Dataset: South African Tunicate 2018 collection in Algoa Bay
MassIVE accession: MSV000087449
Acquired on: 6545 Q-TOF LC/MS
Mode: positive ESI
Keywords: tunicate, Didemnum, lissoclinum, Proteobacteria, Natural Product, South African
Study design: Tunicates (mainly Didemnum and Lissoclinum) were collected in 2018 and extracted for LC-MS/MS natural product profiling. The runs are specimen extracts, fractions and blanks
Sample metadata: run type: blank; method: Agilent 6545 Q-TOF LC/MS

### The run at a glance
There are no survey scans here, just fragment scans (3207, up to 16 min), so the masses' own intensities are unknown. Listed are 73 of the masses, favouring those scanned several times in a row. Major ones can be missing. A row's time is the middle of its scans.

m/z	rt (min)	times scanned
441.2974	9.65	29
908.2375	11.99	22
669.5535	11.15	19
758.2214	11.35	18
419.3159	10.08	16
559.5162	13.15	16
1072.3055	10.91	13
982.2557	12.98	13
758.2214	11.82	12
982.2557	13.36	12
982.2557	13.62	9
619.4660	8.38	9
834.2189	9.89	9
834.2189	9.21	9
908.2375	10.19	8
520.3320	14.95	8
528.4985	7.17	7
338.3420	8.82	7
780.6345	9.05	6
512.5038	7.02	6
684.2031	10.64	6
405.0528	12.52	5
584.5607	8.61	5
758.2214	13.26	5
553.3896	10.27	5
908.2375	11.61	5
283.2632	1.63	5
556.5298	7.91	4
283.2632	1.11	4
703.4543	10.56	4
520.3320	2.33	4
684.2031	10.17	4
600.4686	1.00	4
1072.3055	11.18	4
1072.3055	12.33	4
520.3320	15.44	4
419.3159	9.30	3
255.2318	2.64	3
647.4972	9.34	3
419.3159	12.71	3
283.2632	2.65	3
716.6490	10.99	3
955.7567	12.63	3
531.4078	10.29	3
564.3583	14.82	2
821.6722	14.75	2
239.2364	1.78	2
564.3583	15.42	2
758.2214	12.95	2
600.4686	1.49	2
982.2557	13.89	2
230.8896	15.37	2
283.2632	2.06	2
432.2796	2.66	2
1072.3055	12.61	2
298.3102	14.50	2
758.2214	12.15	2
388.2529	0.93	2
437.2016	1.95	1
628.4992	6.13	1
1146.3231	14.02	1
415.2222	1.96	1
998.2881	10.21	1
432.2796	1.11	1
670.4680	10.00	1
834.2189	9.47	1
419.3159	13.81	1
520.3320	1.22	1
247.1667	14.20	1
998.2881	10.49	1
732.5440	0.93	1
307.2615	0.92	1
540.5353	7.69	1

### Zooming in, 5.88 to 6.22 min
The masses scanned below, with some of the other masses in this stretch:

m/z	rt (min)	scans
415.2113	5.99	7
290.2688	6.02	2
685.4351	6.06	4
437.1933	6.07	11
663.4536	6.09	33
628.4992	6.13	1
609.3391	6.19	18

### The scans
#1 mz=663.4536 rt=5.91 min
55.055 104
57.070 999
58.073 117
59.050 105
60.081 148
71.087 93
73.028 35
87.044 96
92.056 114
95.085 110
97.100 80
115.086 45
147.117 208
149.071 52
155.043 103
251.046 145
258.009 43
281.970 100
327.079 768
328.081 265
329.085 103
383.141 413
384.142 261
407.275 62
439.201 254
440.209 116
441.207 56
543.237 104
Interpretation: Likely formula C42H63O4P ([M+H]+, ion C42H64O4P+). Likely class: Organic phosphoric acids and derivatives.
Candidates for C42H63O4P [M+H]+, with the chance of each:
Tris(2,4-di-tert-butylphenyl)phosphate, CC(C)(C)c1ccc(OP(=O)(Oc2ccc(C(C)(C)C)cc2C(C)(C)C)Oc2ccc(C(C)(C)C)cc2C(C)(C)C)c(C(C)(C)C)c1, p=27%
tris[2-(2,4,4-trimethylpentan-2-yl)phenyl] phosphate, CC(C)(C)CC(C)(C)c1ccccc1OP(=O)(Oc1ccccc1C(C)(C)CC(C)(C)C)Oc1ccccc1C(C)(C)CC(C)(C)C, p=5%
tris[4-(2,4,4-trimethylpentan-2-yl)phenyl] phosphate, CC(C)(C)CC(C)(C)c1ccc(OP(=O)(Oc2ccc(C(C)(C)CC(C)(C)C)cc2)Oc2ccc(C(C)(C)CC(C)(C)C)cc2)cc1, p=3%
not listed, p=65%
Peak assignments:
57.070: C4H9+
59.050: C3H7O+
95.085: C7H11+
97.100: C7H13+
147.117: C11H15+
251.046: C12H12O4P+
383.141: C22H24O4P+
439.201: C26H32O4P+
440.209: C26H33O4P+•

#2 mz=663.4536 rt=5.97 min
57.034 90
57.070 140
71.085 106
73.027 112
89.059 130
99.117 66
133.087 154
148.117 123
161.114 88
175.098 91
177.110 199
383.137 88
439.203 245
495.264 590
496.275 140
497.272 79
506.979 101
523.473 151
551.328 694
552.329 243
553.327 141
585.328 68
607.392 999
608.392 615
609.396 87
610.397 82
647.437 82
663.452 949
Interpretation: Likely Tris(2,4-di-tert-butylphenyl)phosphate, CC(C)(C)c1ccc(OP(=O)(Oc2ccc(C(C)(C)C)cc2C(C)(C)C)Oc2ccc(C(C)(C)C)cc2C(C)(C)C)c(C(C)(C)C)c1 (C42H63O4P, [M+H]+). Likely class: Organic phosphoric acids and derivatives.
Candidates for C42H63O4P [M+H]+, with the chance of each:
Tris(2,4-di-tert-butylphenyl)phosphate, CC(C)(C)c1ccc(OP(=O)(Oc2ccc(C(C)(C)C)cc2C(C)(C)C)Oc2ccc(C(C)(C)C)cc2C(C)(C)C)c(C(C)(C)C)c1, p=83%
not listed, p=17%
Peak assignments:
57.034: C3H5O+
57.070: C4H9+ from *C(C)(C)C
71.085: C5H11+
99.117: C7H15+
439.203: C26H32O4P+
495.264: C30H40O4P+ (C12H24 lost)
496.275: C30H41O4P+•
551.328: C34H48O4P+ (C8H16 lost)
607.392: C38H56O4P+ (C4H8 lost)
663.452: precursor

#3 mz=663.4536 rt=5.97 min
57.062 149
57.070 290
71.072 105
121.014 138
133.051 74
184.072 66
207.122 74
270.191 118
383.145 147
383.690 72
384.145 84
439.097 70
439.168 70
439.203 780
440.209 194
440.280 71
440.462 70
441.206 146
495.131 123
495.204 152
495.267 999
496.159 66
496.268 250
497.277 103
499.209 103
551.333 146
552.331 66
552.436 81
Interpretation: The ion is C42H64O4P+.
Candidates for C42H63O4P [M+H]+, with the chance of each:
Tris(2,4-di-tert-butylphenyl)phosphate, CC(C)(C)c1ccc(OP(=O)(Oc2ccc(C(C)(C)C)cc2C(C)(C)C)Oc2ccc(C(C)(C)C)cc2C(C)(C)C)c(C(C)(C)C)c1, p=19%
not listed, p=81%
Peak assignments:
57.070: C4H9+
439.203: C26H32O4P+
495.267: C30H40O4P+ (C12H24 lost)

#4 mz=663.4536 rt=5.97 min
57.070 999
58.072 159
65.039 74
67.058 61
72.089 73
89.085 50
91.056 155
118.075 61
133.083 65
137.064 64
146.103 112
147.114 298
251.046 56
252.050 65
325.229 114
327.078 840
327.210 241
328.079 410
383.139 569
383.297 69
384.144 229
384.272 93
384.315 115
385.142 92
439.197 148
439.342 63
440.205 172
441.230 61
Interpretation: Likely formula C42H63O4P ([M+H]+, ion C42H64O4P+). Likely class: Organic phosphoric acids and derivatives.
Candidates for C42H63O4P [M+H]+, with the chance of each:
Tris(2,4-di-tert-butylphenyl)phosphate, CC(C)(C)c1ccc(OP(=O)(Oc2ccc(C(C)(C)C)cc2C(C)(C)C)Oc2ccc(C(C)(C)C)cc2C(C)(C)C)c(C(C)(C)C)c1, p=27%
tris[2-(2,4,4-trimethylpentan-2-yl)phenyl] phosphate, CC(C)(C)CC(C)(C)c1ccccc1OP(=O)(Oc1ccccc1C(C)(C)CC(C)(C)C)Oc1ccccc1C(C)(C)CC(C)(C)C, p=5%
tris[4-(2,4,4-trimethylpentan-2-yl)phenyl] phosphate, CC(C)(C)CC(C)(C)c1ccc(OP(=O)(Oc2ccc(C(C)(C)CC(C)(C)C)cc2)Oc2ccc(C(C)(C)CC(C)(C)C)cc2)cc1, p=3%
not listed, p=65%
Peak assignments:
57.070: C4H9+
65.039: C5H5+
251.046: C12H12O4P+
327.078: C18H16O4P+
327.210: C25H27+
383.139: C22H24O4P+

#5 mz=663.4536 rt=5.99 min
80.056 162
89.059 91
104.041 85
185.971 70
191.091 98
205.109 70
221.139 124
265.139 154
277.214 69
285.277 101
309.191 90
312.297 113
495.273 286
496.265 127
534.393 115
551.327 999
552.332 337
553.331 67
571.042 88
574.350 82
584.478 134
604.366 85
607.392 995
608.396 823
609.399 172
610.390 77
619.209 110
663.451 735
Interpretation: Likely formula C42H63O4P ([M+H]+, ion C42H64O4P+). Likely class: Organic phosphoric acids and derivatives. A better scan would help confirm this.
Candidates for C42H63O4P [M+H]+, with the chance of each:
Tris(2,4-di-tert-butylphenyl)phosphate, CC(C)(C)c1ccc(OP(=O)(Oc2ccc(C(C)(C)C)cc2C(C)(C)C)Oc2ccc(C(C)(C)C)cc2C(C)(C)C)c(C(C)(C)C)c1, p=25%
tris[2-(2,4,4-trimethylpentan-2-yl)phenyl] phosphate, CC(C)(C)CC(C)(C)c1ccccc1OP(=O)(Oc1ccccc1C(C)(C)CC(C)(C)C)Oc1ccccc1C(C)(C)CC(C)(C)C, p=4%
tris[4-(2,4,4-trimethylpentan-2-yl)phenyl] phosphate, CC(C)(C)CC(C)(C)c1ccc(OP(=O)(Oc2ccc(C(C)(C)CC(C)(C)C)cc2)Oc2ccc(C(C)(C)CC(C)(C)C)cc2)cc1, p=3%
not listed, p=68%
Peak assignments:
551.327: C34H48O4P+ (C8H16 lost)
607.392: C38H56O4P+ (C4H8 lost)
608.396: C38H57O4P+•
663.451: precursor

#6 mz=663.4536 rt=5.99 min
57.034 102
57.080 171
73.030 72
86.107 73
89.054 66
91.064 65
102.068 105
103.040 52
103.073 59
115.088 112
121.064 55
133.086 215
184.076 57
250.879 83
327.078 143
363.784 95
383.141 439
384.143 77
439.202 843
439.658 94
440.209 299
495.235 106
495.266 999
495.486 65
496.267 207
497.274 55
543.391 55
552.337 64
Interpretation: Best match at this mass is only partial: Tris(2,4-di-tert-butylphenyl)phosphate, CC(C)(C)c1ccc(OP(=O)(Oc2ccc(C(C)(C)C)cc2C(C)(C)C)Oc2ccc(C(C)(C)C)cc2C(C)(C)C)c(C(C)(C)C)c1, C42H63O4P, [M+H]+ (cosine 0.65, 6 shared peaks). Formula candidates: C42H64O4P+ 0.34. By mass alone: 133.086 C6H13O3+, 57.034 C3H5O+. Commonly read as 133.086 (polyethylene glycol unit), though other structures fit.

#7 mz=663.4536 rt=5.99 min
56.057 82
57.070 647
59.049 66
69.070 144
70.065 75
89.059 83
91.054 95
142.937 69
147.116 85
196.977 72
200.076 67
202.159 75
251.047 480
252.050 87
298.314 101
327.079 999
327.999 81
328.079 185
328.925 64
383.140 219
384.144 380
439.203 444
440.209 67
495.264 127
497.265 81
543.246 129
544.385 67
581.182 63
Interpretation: Likely formula C42H63O4P ([M+H]+, ion C42H64O4P+). Likely class: Organic phosphoric acids and derivatives.
Peak assignments:
57.070: C4H9+
59.049: C3H7O+
69.070: C5H9+
91.054: C7H7+
147.116: C11H15+
251.047: C12H12O4P+
383.140: C22H24O4P+
439.203: C26H32O4P+
495.264: C30H40O4P+ (C12H24 lost)

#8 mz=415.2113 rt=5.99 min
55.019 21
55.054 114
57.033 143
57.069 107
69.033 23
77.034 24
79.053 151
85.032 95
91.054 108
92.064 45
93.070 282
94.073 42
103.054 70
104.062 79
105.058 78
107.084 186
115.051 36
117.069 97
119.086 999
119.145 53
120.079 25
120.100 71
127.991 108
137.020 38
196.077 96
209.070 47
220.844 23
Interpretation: Ion formula probably C24H31O6+.
Candidates, with the chance of each:
Schizandrin, COc1cc2c(c(OC)c1OC)-c1c(cc(OC)c(OC)c1OC)CC(C)(O)C(C)C2 as [M+H-H2O]+, p=16%
CCc1ccc(C2OC3COC(c4ccc(CC)cc4)OC3C(C(O)CO)O2)cc1 as [M+H]+, p=11%
not listed, p=73%
Peak assignments:
55.054: C4H7+
57.033: C3H5O+
79.053: C6H7+
91.054: C7H7+
93.070: C7H9+
103.054: C8H7+
117.069: C9H9+
119.086: C9H11+

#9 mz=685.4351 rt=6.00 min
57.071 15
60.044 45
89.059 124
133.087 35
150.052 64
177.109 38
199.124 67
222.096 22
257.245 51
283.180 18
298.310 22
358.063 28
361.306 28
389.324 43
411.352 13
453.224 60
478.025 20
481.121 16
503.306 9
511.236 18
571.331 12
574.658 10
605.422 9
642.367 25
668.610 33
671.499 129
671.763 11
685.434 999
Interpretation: The ion is C42H63NaO4P+. This ion alone may not settle the call.

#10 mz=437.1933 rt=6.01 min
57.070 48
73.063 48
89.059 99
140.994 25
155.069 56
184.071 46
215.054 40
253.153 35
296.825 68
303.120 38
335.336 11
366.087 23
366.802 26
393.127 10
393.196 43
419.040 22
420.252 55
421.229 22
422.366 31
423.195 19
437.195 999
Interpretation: By mass alone: 89.059 C4H9O2+, 57.070 C4H9+. Commonly read as 89.059 (polyethylene glycol unit), though other structures fit.

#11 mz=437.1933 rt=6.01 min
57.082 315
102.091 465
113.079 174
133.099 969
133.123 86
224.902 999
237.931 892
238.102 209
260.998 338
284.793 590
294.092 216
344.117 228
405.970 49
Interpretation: Ion formula probably C24H30NaO6+. A better scan would help confirm this. Some main peaks are unassigned, so the spectrum may be mixed.

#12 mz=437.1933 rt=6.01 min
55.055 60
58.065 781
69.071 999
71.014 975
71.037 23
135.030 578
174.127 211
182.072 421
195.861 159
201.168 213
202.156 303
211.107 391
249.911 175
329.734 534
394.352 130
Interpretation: Ion formula probably C24H30NaO6+. A better scan would help confirm this. Some main peaks are unassigned, so the spectrum may be mixed.

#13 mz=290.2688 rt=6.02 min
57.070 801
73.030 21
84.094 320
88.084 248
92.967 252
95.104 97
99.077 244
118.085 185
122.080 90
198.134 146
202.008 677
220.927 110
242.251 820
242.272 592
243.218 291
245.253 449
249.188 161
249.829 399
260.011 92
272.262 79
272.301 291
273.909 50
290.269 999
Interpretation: Ion formula probably C16H36NO3+. Some main peaks are unassigned, so the spectrum may be mixed.

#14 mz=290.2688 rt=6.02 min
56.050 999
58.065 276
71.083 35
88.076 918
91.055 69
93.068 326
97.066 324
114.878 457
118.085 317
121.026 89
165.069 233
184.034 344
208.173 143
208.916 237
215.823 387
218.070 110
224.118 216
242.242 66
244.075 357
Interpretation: Ion formula probably C16H36NO3+.
Peak assignments:
56.050: C3H6N+
58.065: C3H8N+
88.076: C4H10NO+
97.066: C6H9O+
118.085: C5H12NO2+ (C11H24O lost)

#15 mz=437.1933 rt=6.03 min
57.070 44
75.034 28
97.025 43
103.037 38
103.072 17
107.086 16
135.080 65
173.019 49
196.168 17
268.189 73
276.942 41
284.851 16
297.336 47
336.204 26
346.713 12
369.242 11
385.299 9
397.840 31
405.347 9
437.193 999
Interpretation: Ion formula probably C24H30NaO6+. A better scan would help confirm this.

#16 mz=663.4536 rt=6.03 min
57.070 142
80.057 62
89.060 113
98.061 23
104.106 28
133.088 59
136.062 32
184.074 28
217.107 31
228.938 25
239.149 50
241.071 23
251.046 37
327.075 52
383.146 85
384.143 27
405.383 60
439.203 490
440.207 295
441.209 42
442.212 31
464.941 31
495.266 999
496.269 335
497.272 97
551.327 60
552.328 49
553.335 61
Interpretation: By mass alone: 89.060 C4H9O2+, 57.070 C4H9+.

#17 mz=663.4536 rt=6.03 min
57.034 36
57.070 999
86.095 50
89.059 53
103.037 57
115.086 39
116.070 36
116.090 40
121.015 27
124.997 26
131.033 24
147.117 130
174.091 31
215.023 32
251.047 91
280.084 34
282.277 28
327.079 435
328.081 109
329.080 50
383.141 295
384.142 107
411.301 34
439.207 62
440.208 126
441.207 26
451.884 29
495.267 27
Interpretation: Likely formula C42H63O4P ([M+H]+, ion C42H64O4P+). Likely class: Organic phosphoric acids and derivatives.
Candidates for C42H63O4P [M+H]+, with the chance of each:
Tris(2,4-di-tert-butylphenyl)phosphate, CC(C)(C)c1ccc(OP(=O)(Oc2ccc(C(C)(C)C)cc2C(C)(C)C)Oc2ccc(C(C)(C)C)cc2C(C)(C)C)c(C(C)(C)C)c1, p=27%
tris[2-(2,4,4-trimethylpentan-2-yl)phenyl] phosphate, CC(C)(C)CC(C)(C)c1ccccc1OP(=O)(Oc1ccccc1C(C)(C)CC(C)(C)C)Oc1ccccc1C(C)(C)CC(C)(C)C, p=5%
tris[4-(2,4,4-trimethylpentan-2-yl)phenyl] phosphate, CC(C)(C)CC(C)(C)c1ccc(OP(=O)(Oc2ccc(C(C)(C)CC(C)(C)C)cc2)Oc2ccc(C(C)(C)CC(C)(C)C)cc2)cc1, p=3%
not listed, p=65%
Peak assignments:
57.070: C4H9+
147.117: C11H15+
251.047: C12H12O4P+
383.141: C22H24O4P+
440.208: C26H33O4P+•

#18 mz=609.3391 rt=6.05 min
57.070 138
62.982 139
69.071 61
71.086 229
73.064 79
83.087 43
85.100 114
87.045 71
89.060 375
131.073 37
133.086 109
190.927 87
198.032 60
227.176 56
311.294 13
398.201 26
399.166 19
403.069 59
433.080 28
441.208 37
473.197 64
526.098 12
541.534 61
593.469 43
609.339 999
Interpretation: Ion formula probably C34H50NaO8+. A better scan would help confirm this.
Peak assignments:
57.070: C4H9+
69.071: C5H9+
71.086: C5H11+
87.045: C4H7O2+
609.339: precursor

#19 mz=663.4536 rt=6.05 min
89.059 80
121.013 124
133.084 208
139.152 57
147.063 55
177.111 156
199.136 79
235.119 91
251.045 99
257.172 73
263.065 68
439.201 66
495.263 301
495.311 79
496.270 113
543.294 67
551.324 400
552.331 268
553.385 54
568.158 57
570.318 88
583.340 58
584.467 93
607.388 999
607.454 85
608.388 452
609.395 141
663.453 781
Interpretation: The ion is C42H64O4P+. A better scan would help confirm this.

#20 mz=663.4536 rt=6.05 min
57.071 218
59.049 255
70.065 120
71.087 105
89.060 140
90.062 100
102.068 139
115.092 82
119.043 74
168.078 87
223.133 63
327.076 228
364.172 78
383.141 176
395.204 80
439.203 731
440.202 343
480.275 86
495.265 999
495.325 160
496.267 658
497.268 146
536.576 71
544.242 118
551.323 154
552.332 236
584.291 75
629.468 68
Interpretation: By mass alone: 89.060 C4H9O2+, 70.065 C4H8N+, 59.049 C3H7O+, 57.071 C4H9+.

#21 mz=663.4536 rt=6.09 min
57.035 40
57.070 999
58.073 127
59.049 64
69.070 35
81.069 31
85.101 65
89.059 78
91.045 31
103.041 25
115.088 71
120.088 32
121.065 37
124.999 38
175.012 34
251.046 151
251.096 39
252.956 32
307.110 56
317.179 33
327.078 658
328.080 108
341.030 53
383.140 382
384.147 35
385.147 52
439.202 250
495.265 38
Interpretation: Likely formula C42H63O4P ([M+H]+, ion C42H64O4P+). Likely class: Organic phosphoric acids and derivatives.
Candidates for C42H63O4P [M+H]+, with the chance of each:
Tris(2,4-di-tert-butylphenyl)phosphate, CC(C)(C)c1ccc(OP(=O)(Oc2ccc(C(C)(C)C)cc2C(C)(C)C)Oc2ccc(C(C)(C)C)cc2C(C)(C)C)c(C(C)(C)C)c1, p=27%
tris[2-(2,4,4-trimethylpentan-2-yl)phenyl] phosphate, CC(C)(C)CC(C)(C)c1ccccc1OP(=O)(Oc1ccccc1C(C)(C)CC(C)(C)C)Oc1ccccc1C(C)(C)CC(C)(C)C, p=5%
tris[4-(2,4,4-trimethylpentan-2-yl)phenyl] phosphate, CC(C)(C)CC(C)(C)c1ccc(OP(=O)(Oc2ccc(C(C)(C)CC(C)(C)C)cc2)Oc2ccc(C(C)(C)CC(C)(C)C)cc2)cc1, p=3%
not listed, p=65%
Peak assignments:
57.070: C4H9+
59.049: C3H7O+
85.101: C6H13+
251.046: C12H12O4P+
307.110: C16H20O4P+
327.078: C18H16O4P+
383.140: C22H24O4P+
439.202: C26H32O4P+

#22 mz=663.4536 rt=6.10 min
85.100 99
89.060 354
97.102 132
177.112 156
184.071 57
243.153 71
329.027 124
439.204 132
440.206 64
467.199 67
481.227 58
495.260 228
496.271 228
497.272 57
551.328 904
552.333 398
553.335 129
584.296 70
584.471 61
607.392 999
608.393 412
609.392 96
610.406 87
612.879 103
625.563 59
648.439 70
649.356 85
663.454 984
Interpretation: Likely Tris(2,4-di-tert-butylphenyl)phosphate, CC(C)(C)c1ccc(OP(=O)(Oc2ccc(C(C)(C)C)cc2C(C)(C)C)Oc2ccc(C(C)(C)C)cc2C(C)(C)C)c(C(C)(C)C)c1 (C42H63O4P, [M+H]+). Likely class: Organic phosphoric acids and derivatives.
Candidates for C42H63O4P [M+H]+, with the chance of each:
Tris(2,4-di-tert-butylphenyl)phosphate, CC(C)(C)c1ccc(OP(=O)(Oc2ccc(C(C)(C)C)cc2C(C)(C)C)Oc2ccc(C(C)(C)C)cc2C(C)(C)C)c(C(C)(C)C)c1, p=83%
not listed, p=17%
Peak assignments:
85.100: C6H13+
97.102: C7H13+
439.204: C26H32O4P+
496.271: C30H41O4P+•
551.328: C34H48O4P+ (C8H16 lost)
607.392: C38H56O4P+ (C4H8 lost)
663.454: precursor

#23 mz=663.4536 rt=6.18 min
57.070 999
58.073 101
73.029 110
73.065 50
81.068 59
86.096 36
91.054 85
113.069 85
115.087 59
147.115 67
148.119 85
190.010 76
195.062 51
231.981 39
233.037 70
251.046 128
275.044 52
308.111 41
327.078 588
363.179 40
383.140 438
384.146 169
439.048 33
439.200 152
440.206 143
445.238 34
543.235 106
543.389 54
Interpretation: Likely formula C42H63O4P ([M+H]+, ion C42H64O4P+). Likely class: Organic phosphoric acids and derivatives.
Candidates for C42H63O4P [M+H]+, with the chance of each:
Tris(2,4-di-tert-butylphenyl)phosphate, CC(C)(C)c1ccc(OP(=O)(Oc2ccc(C(C)(C)C)cc2C(C)(C)C)Oc2ccc(C(C)(C)C)cc2C(C)(C)C)c(C(C)(C)C)c1, p=27%
tris[2-(2,4,4-trimethylpentan-2-yl)phenyl] phosphate, CC(C)(C)CC(C)(C)c1ccccc1OP(=O)(Oc1ccccc1C(C)(C)CC(C)(C)C)Oc1ccccc1C(C)(C)CC(C)(C)C, p=5%
tris[4-(2,4,4-trimethylpentan-2-yl)phenyl] phosphate, CC(C)(C)CC(C)(C)c1ccc(OP(=O)(Oc2ccc(C(C)(C)CC(C)(C)C)cc2)Oc2ccc(C(C)(C)CC(C)(C)C)cc2)cc1, p=3%
not listed, p=65%
Peak assignments:
57.070: C4H9+
73.065: C4H9O+
91.054: C7H7+
251.046: C12H12O4P+
383.140: C22H24O4P+

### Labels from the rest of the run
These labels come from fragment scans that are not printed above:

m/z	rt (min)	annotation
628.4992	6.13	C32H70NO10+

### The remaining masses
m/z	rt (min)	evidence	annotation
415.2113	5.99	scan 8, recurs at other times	tentatively C24H31O6+ (perhaps background, or a peak's tail)
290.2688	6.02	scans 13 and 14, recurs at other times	tentatively C16H36NO3+ (the spectrum may be mixed) (perhaps background, or a peak's tail)
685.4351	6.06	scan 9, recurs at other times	probably C42H63NaO4P+ (perhaps background, or a peak's tail)
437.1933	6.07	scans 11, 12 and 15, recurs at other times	tentatively C24H30NaO6+ (the spectrum may be mixed) (perhaps background, or a peak's tail)
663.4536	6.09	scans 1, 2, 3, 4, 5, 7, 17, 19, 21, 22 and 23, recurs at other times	likely Tris(2,4-di-tert-butylphenyl)phosphate, C42H63O4P [M+H]+, usually a lab contaminant (perhaps background, or a peak's tail)
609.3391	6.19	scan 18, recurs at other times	tentatively C34H50NaO8+ (perhaps background, or a peak's tail)